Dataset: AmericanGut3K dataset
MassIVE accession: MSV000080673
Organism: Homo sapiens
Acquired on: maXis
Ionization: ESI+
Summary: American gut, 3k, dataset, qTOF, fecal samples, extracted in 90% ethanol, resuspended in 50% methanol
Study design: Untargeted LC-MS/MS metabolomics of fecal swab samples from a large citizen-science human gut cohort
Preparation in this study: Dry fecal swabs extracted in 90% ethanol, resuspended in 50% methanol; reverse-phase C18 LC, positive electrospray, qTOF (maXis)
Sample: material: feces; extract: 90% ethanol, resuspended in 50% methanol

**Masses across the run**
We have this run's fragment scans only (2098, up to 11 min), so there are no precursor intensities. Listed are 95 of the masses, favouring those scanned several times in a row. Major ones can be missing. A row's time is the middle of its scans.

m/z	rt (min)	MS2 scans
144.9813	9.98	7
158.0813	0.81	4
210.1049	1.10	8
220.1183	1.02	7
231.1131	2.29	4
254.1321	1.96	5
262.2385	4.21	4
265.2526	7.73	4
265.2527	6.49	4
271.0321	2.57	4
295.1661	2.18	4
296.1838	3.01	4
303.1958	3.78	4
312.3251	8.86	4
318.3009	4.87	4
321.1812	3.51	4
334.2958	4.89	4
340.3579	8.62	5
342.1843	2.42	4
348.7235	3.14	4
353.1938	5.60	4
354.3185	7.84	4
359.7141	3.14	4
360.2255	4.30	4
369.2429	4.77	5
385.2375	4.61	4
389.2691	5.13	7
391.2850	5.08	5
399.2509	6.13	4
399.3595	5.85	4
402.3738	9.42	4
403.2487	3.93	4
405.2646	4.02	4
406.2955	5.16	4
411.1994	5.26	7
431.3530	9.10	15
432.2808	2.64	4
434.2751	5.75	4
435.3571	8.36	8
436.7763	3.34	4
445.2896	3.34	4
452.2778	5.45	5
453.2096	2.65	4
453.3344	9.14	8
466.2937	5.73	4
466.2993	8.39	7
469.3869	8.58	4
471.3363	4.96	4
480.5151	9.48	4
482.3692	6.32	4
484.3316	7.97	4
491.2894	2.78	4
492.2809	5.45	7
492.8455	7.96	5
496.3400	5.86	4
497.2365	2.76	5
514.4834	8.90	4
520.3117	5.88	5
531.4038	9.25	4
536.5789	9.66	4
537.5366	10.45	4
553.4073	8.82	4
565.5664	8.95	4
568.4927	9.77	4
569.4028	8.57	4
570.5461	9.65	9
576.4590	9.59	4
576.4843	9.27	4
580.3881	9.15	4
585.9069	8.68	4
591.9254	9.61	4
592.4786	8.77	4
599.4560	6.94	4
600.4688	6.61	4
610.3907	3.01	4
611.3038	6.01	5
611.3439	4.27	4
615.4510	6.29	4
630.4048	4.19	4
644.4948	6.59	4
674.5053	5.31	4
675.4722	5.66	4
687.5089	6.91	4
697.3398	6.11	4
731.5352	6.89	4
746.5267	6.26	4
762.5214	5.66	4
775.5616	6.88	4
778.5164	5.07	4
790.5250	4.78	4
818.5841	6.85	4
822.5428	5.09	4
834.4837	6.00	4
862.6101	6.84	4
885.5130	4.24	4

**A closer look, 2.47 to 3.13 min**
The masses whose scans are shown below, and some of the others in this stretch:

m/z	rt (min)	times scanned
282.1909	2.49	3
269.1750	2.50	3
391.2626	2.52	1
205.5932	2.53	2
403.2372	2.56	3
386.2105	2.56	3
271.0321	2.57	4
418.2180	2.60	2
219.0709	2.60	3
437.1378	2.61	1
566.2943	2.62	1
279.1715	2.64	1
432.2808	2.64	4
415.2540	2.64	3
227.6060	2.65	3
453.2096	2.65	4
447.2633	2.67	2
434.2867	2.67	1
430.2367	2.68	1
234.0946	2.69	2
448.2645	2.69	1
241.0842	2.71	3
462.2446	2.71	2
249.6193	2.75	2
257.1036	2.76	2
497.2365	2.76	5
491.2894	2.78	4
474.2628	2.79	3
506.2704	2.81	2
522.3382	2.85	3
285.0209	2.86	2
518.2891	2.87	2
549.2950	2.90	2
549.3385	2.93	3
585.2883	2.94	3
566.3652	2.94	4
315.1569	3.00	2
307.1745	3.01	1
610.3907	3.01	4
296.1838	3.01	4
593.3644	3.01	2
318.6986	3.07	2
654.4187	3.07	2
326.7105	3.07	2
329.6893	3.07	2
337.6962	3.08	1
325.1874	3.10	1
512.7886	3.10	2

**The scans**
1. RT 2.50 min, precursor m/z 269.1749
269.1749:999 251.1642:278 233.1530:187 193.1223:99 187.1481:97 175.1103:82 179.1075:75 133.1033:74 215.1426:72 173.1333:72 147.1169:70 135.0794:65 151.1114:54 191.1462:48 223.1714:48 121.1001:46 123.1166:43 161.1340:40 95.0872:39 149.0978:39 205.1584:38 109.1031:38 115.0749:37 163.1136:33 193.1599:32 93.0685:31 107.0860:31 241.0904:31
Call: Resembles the [M+H]+ spectrum of 14-Hydroxy-Parthenolide (C=C1C(=O)OC2C1CCC(CO)=CCCC1(C)OC21, m/z 265.1434); the precursor differs by +H4. Likely C15H24O4, observed as [M+H]+. Treat the relationship as a lead only.
Peaks: 107.0860 C8H11+; 121.1001 C9H13+; 123.1166 C9H15+; 135.0794 C9H11O+; 147.1169 C11H15+; 151.1114 C10H15O+; 175.1103 C12H15O+; 187.1481 C14H19+; 193.1223 C12H17O2+ (C3H8O2 lost); 205.1584 C14H21O+ (CH2O2 + H2O lost); 215.1426 C15H19O+ (3 H2O lost); 233.1530 C15H21O2+ (2 H2O lost); 251.1642 C15H23O3+ (H2O lost); 269.1749 C15H25O4+ precursor

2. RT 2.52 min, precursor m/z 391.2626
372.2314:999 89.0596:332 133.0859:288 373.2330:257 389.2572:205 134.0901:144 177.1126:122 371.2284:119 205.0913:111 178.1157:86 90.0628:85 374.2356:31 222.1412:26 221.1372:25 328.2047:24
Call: Small ions: 133.0859 C6H13O3+, 89.0596 C4H9O2+. No formula scored well. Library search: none.

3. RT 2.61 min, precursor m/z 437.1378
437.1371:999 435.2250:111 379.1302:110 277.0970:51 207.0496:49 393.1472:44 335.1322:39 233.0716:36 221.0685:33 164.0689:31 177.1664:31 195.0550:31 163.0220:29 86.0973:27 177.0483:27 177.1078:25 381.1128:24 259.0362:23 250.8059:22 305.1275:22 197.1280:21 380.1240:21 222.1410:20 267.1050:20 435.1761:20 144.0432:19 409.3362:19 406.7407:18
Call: Neutral losses: CO2 to 393.1472. No formula scored well. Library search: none.

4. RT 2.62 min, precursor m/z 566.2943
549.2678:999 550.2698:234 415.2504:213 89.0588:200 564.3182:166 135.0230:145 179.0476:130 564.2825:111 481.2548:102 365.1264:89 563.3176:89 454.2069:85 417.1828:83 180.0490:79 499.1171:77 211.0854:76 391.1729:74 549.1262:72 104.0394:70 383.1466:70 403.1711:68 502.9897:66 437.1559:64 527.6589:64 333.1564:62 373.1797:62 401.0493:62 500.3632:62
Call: Neutral losses: NH3 to 549.2678. Small ions: 89.0588 C4H9O2+. No formula scored well. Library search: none.

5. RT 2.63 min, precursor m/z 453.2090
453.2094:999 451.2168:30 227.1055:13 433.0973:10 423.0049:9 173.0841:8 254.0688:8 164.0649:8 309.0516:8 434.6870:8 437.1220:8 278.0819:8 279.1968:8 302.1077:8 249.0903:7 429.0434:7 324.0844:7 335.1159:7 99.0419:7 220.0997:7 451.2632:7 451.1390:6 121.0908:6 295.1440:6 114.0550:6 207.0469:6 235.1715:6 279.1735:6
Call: Tentative composition C24H31F2O6+. A better scan would help confirm this.

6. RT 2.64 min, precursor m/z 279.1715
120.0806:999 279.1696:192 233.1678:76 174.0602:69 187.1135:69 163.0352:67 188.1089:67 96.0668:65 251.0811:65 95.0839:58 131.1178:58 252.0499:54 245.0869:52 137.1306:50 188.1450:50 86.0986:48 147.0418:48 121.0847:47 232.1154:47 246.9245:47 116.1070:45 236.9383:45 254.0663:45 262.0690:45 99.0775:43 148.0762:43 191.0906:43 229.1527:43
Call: C15H23N2O3+; most likely C15H22N2O3 as [M+H]+. No structure assigned. Estimated probability 0.87.
Peaks: 116.1070 C6H14NO+; 120.0806 C8H10N+; 131.1178 C6H15N2O+; 148.0762 C9H10NO+; 229.1527 C11H21N2O3+ (C4H2 lost); 279.1696 C15H23N2O3+ precursor
Ranked candidates for C15H22N2O3 [M+H]+: H-Phe-Leu-OH, CC(C)CC(NC(=O)C(N)Cc1ccccc1)C(=O)O 9%; Phenylalanylisoleucine, CCC(C)C(NC(=O)C(N)Cc1ccccc1)C(=O)O 4%; something else 87%

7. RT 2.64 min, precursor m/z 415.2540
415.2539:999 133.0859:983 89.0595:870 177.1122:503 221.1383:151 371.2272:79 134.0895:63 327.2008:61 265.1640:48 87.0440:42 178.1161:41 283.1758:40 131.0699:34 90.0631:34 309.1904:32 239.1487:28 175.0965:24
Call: [M+H]+ of Nonaethylene glycol (C18H38O10); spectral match. OCCOCCOCCOCCOCCOCCOCCOCCOCCO.
Peaks: 87.0440 C4H7O2+; 89.0595 C4H9O2+; 131.0699 C6H11O3+; 133.0859 C6H13O3+; 175.0965 C8H15O4+; 177.1122 C8H17O4+; 221.1383 C10H21O5+; 239.1487 C10H23O6+; 265.1640 C12H25O6+; 283.1758 C12H27O7+; 309.1904 C14H29O7+; 327.2008 C14H31O8+ (C4H8O2 lost); 371.2272 C16H35O9+ (C2H4O lost); 415.2539 C18H39O10+ precursor

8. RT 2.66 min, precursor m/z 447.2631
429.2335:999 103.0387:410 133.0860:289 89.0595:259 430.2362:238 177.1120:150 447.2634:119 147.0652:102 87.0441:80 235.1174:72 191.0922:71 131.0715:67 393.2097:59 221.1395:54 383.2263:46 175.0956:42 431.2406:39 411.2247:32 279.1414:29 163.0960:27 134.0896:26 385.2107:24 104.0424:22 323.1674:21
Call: Small ions: 133.0860 C6H13O3+, 103.0387 C4H7O3+, 89.0595 C4H9O2+, 87.0441 C4H7O2+. No formula scored well. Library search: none.

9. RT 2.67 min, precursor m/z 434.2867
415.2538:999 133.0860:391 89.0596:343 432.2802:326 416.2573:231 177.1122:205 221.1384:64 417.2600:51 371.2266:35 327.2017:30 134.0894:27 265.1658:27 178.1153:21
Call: Tentatively Nonaethylene glycol, OCCOCCOCCOCCOCCOCCOCCOCCOCCO (C18H38O10, [M+NH4]+). What was isolated is the M+2 isotope of that ion. Estimated probability 0.61.

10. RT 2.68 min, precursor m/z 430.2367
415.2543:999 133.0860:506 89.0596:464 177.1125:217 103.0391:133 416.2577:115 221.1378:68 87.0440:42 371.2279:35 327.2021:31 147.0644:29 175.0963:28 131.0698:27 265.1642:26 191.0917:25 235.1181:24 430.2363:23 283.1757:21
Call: Small ions: 133.0860 C6H13O3+, 103.0391 C4H7O3+, 89.0596 C4H9O2+. No formula scored well. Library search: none.

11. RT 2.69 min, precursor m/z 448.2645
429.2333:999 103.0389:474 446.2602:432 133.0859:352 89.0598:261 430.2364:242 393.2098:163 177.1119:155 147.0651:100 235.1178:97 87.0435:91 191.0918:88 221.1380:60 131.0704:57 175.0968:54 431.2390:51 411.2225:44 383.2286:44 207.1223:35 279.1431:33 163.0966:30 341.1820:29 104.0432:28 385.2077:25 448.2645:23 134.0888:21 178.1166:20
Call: Small ions: 133.0859 C6H13O3+, 131.0704 C6H11O3+, 103.0389 C4H7O3+, 89.0598 C4H9O2+, 87.0435 C4H7O2+. No formula scored well. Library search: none.

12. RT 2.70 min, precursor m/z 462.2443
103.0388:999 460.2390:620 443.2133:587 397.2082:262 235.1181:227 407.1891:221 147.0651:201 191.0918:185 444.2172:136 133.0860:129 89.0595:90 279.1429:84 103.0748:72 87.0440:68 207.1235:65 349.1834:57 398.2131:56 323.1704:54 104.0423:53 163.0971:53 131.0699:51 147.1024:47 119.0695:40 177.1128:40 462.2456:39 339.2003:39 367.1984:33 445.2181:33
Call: Small ions: 133.0860 C6H13O3+, 103.0388 C4H7O3+, 89.0595 C4H9O2+, 87.0440 C4H7O2+. No formula scored well. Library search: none.

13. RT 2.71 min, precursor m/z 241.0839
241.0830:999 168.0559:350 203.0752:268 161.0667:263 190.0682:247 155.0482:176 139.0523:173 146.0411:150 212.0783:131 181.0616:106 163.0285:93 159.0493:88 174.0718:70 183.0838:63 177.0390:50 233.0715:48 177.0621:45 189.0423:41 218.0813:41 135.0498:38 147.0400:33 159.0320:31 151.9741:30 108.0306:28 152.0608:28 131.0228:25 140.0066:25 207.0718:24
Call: Neutral losses: C2H4O2 to 181.0616. No formula scored well. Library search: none.

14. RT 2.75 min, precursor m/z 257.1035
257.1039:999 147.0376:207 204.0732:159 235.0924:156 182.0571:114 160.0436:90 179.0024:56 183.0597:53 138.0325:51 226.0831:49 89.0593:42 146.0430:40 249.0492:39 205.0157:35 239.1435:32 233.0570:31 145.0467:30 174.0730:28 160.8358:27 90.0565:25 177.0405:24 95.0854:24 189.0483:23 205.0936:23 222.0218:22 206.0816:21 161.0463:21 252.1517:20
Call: Small ions: 95.0854 C7H11+, 89.0593 C4H9O2+. No formula scored well. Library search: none.

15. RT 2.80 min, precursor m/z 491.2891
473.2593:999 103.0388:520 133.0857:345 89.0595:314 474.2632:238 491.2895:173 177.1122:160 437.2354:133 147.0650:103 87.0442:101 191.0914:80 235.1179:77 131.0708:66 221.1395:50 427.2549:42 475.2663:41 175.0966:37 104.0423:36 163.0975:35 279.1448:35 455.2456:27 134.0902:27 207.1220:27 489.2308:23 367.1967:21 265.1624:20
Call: Tentative composition C28H44O5P+. This spectrum alone may not be enough to confirm it.

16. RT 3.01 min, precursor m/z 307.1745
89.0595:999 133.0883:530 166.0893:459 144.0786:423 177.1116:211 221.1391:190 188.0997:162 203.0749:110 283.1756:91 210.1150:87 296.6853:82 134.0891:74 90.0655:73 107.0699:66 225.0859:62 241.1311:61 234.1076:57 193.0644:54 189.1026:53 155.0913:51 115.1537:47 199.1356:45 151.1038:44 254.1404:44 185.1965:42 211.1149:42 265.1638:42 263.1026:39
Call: Small ions: 107.0699 C4H11O3+, 89.0595 C4H9O2+. No formula scored well. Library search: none.

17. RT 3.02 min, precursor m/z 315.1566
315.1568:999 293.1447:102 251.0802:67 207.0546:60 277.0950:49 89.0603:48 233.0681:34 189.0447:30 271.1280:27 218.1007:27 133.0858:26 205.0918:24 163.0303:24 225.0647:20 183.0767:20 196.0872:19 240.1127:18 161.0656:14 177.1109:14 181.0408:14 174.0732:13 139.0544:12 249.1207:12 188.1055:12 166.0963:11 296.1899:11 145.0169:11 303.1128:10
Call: Tentative composition C19H23O4+. A better scan would help confirm this.

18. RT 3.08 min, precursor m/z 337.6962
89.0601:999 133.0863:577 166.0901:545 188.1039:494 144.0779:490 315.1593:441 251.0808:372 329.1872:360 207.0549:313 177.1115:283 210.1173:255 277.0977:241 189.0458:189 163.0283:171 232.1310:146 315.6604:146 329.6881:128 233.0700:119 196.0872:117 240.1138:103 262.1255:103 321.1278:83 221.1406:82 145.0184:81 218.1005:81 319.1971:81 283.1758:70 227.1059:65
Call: Small ions: 133.0863 C6H13O3+, 89.0601 C4H9O2+. No formula scored well. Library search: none.

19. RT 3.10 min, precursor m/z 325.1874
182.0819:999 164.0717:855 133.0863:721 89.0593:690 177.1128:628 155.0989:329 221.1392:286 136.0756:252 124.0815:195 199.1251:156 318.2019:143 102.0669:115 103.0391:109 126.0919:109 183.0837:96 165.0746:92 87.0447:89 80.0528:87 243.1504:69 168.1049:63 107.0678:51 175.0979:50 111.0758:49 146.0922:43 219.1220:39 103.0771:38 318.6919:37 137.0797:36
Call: Small ions: 133.0863 C6H13O3+, 126.0919 C7H12NO+, 103.0391 C4H7O3+, 89.0593 C4H9O2+, 87.0447 C4H7O2+. No formula scored well. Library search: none.

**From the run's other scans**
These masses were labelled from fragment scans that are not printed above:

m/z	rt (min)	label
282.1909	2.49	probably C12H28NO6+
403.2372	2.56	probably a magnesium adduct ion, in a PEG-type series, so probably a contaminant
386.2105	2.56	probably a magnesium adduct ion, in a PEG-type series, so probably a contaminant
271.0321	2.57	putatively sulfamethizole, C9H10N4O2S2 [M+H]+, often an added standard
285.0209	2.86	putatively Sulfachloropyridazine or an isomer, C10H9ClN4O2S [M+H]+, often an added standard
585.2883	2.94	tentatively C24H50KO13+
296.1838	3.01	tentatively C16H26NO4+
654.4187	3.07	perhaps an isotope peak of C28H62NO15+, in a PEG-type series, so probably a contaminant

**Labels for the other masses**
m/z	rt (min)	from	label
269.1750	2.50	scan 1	probably C15H24O4 [M+H]+
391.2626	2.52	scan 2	unknown
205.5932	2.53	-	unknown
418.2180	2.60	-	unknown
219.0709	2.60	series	likely an ethoxylated polymer, in a series 44.026 Da apart in neutral mass
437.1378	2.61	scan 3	unknown
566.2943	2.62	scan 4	unknown
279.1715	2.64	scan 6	probably C15H22N2O3 [M+H]+
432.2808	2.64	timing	probably [M+NH4]+ of the molecule that gives 415.2540 (putatively Nonaethylene glycol), usually a lab contaminant
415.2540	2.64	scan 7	putatively Nonaethylene glycol, C18H38O10 [M+H]+, usually a lab contaminant
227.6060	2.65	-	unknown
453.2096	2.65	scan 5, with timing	tentatively C24H31F2O6+, though it may just be [M+K]+ of the molecule that gives 415.2540 (putatively Nonaethylene glycol), usually a lab contaminant
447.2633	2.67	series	likely an ethoxylated polymer, in a series 44.026 Da apart in neutral mass
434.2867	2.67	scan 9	perhaps an isotope peak of C18H42NO10+
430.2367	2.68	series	likely an ethoxylated polymer, in a series 44.026 Da apart in neutral mass
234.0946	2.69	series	likely an ethoxylated polymer, in a series 44.026 Da apart in neutral mass
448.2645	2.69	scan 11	unknown
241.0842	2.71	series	likely an ethoxylated polymer, in a series 44.026 Da apart in neutral mass
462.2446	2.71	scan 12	unknown
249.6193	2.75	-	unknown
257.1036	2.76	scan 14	unknown
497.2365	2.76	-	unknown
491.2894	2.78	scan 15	tentatively C28H44O5P+, in a PEG-type series, so probably a contaminant
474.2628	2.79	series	likely an ethoxylated polymer, in a series 44.026 Da apart in neutral mass
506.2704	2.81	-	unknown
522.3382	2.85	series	likely an ethoxylated polymer, in a series 44.026 Da apart in neutral mass
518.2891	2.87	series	likely an ethoxylated polymer, in a series 44.026 Da apart in neutral mass
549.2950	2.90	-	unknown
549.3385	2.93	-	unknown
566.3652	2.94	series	likely an ethoxylated polymer, in a series 44.026 Da apart in neutral mass
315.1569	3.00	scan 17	tentatively C19H23O4+
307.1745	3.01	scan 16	unknown
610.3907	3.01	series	likely an ethoxylated polymer, in a series 44.026 Da apart in neutral mass
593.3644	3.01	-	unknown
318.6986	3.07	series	likely an ethoxylated polymer, in a series 44.026 Da apart in neutral mass
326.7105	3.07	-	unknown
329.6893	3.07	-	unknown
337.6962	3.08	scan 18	unknown
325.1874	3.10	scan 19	unknown
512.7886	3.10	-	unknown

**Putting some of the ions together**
- At 2.64 min, 2 masses probably come from one molecule, putatively Nonaethylene glycol (C18H38O10), usually a lab contaminant: 415.2540 [M+H]+ and 432.2808 [M+NH4]+.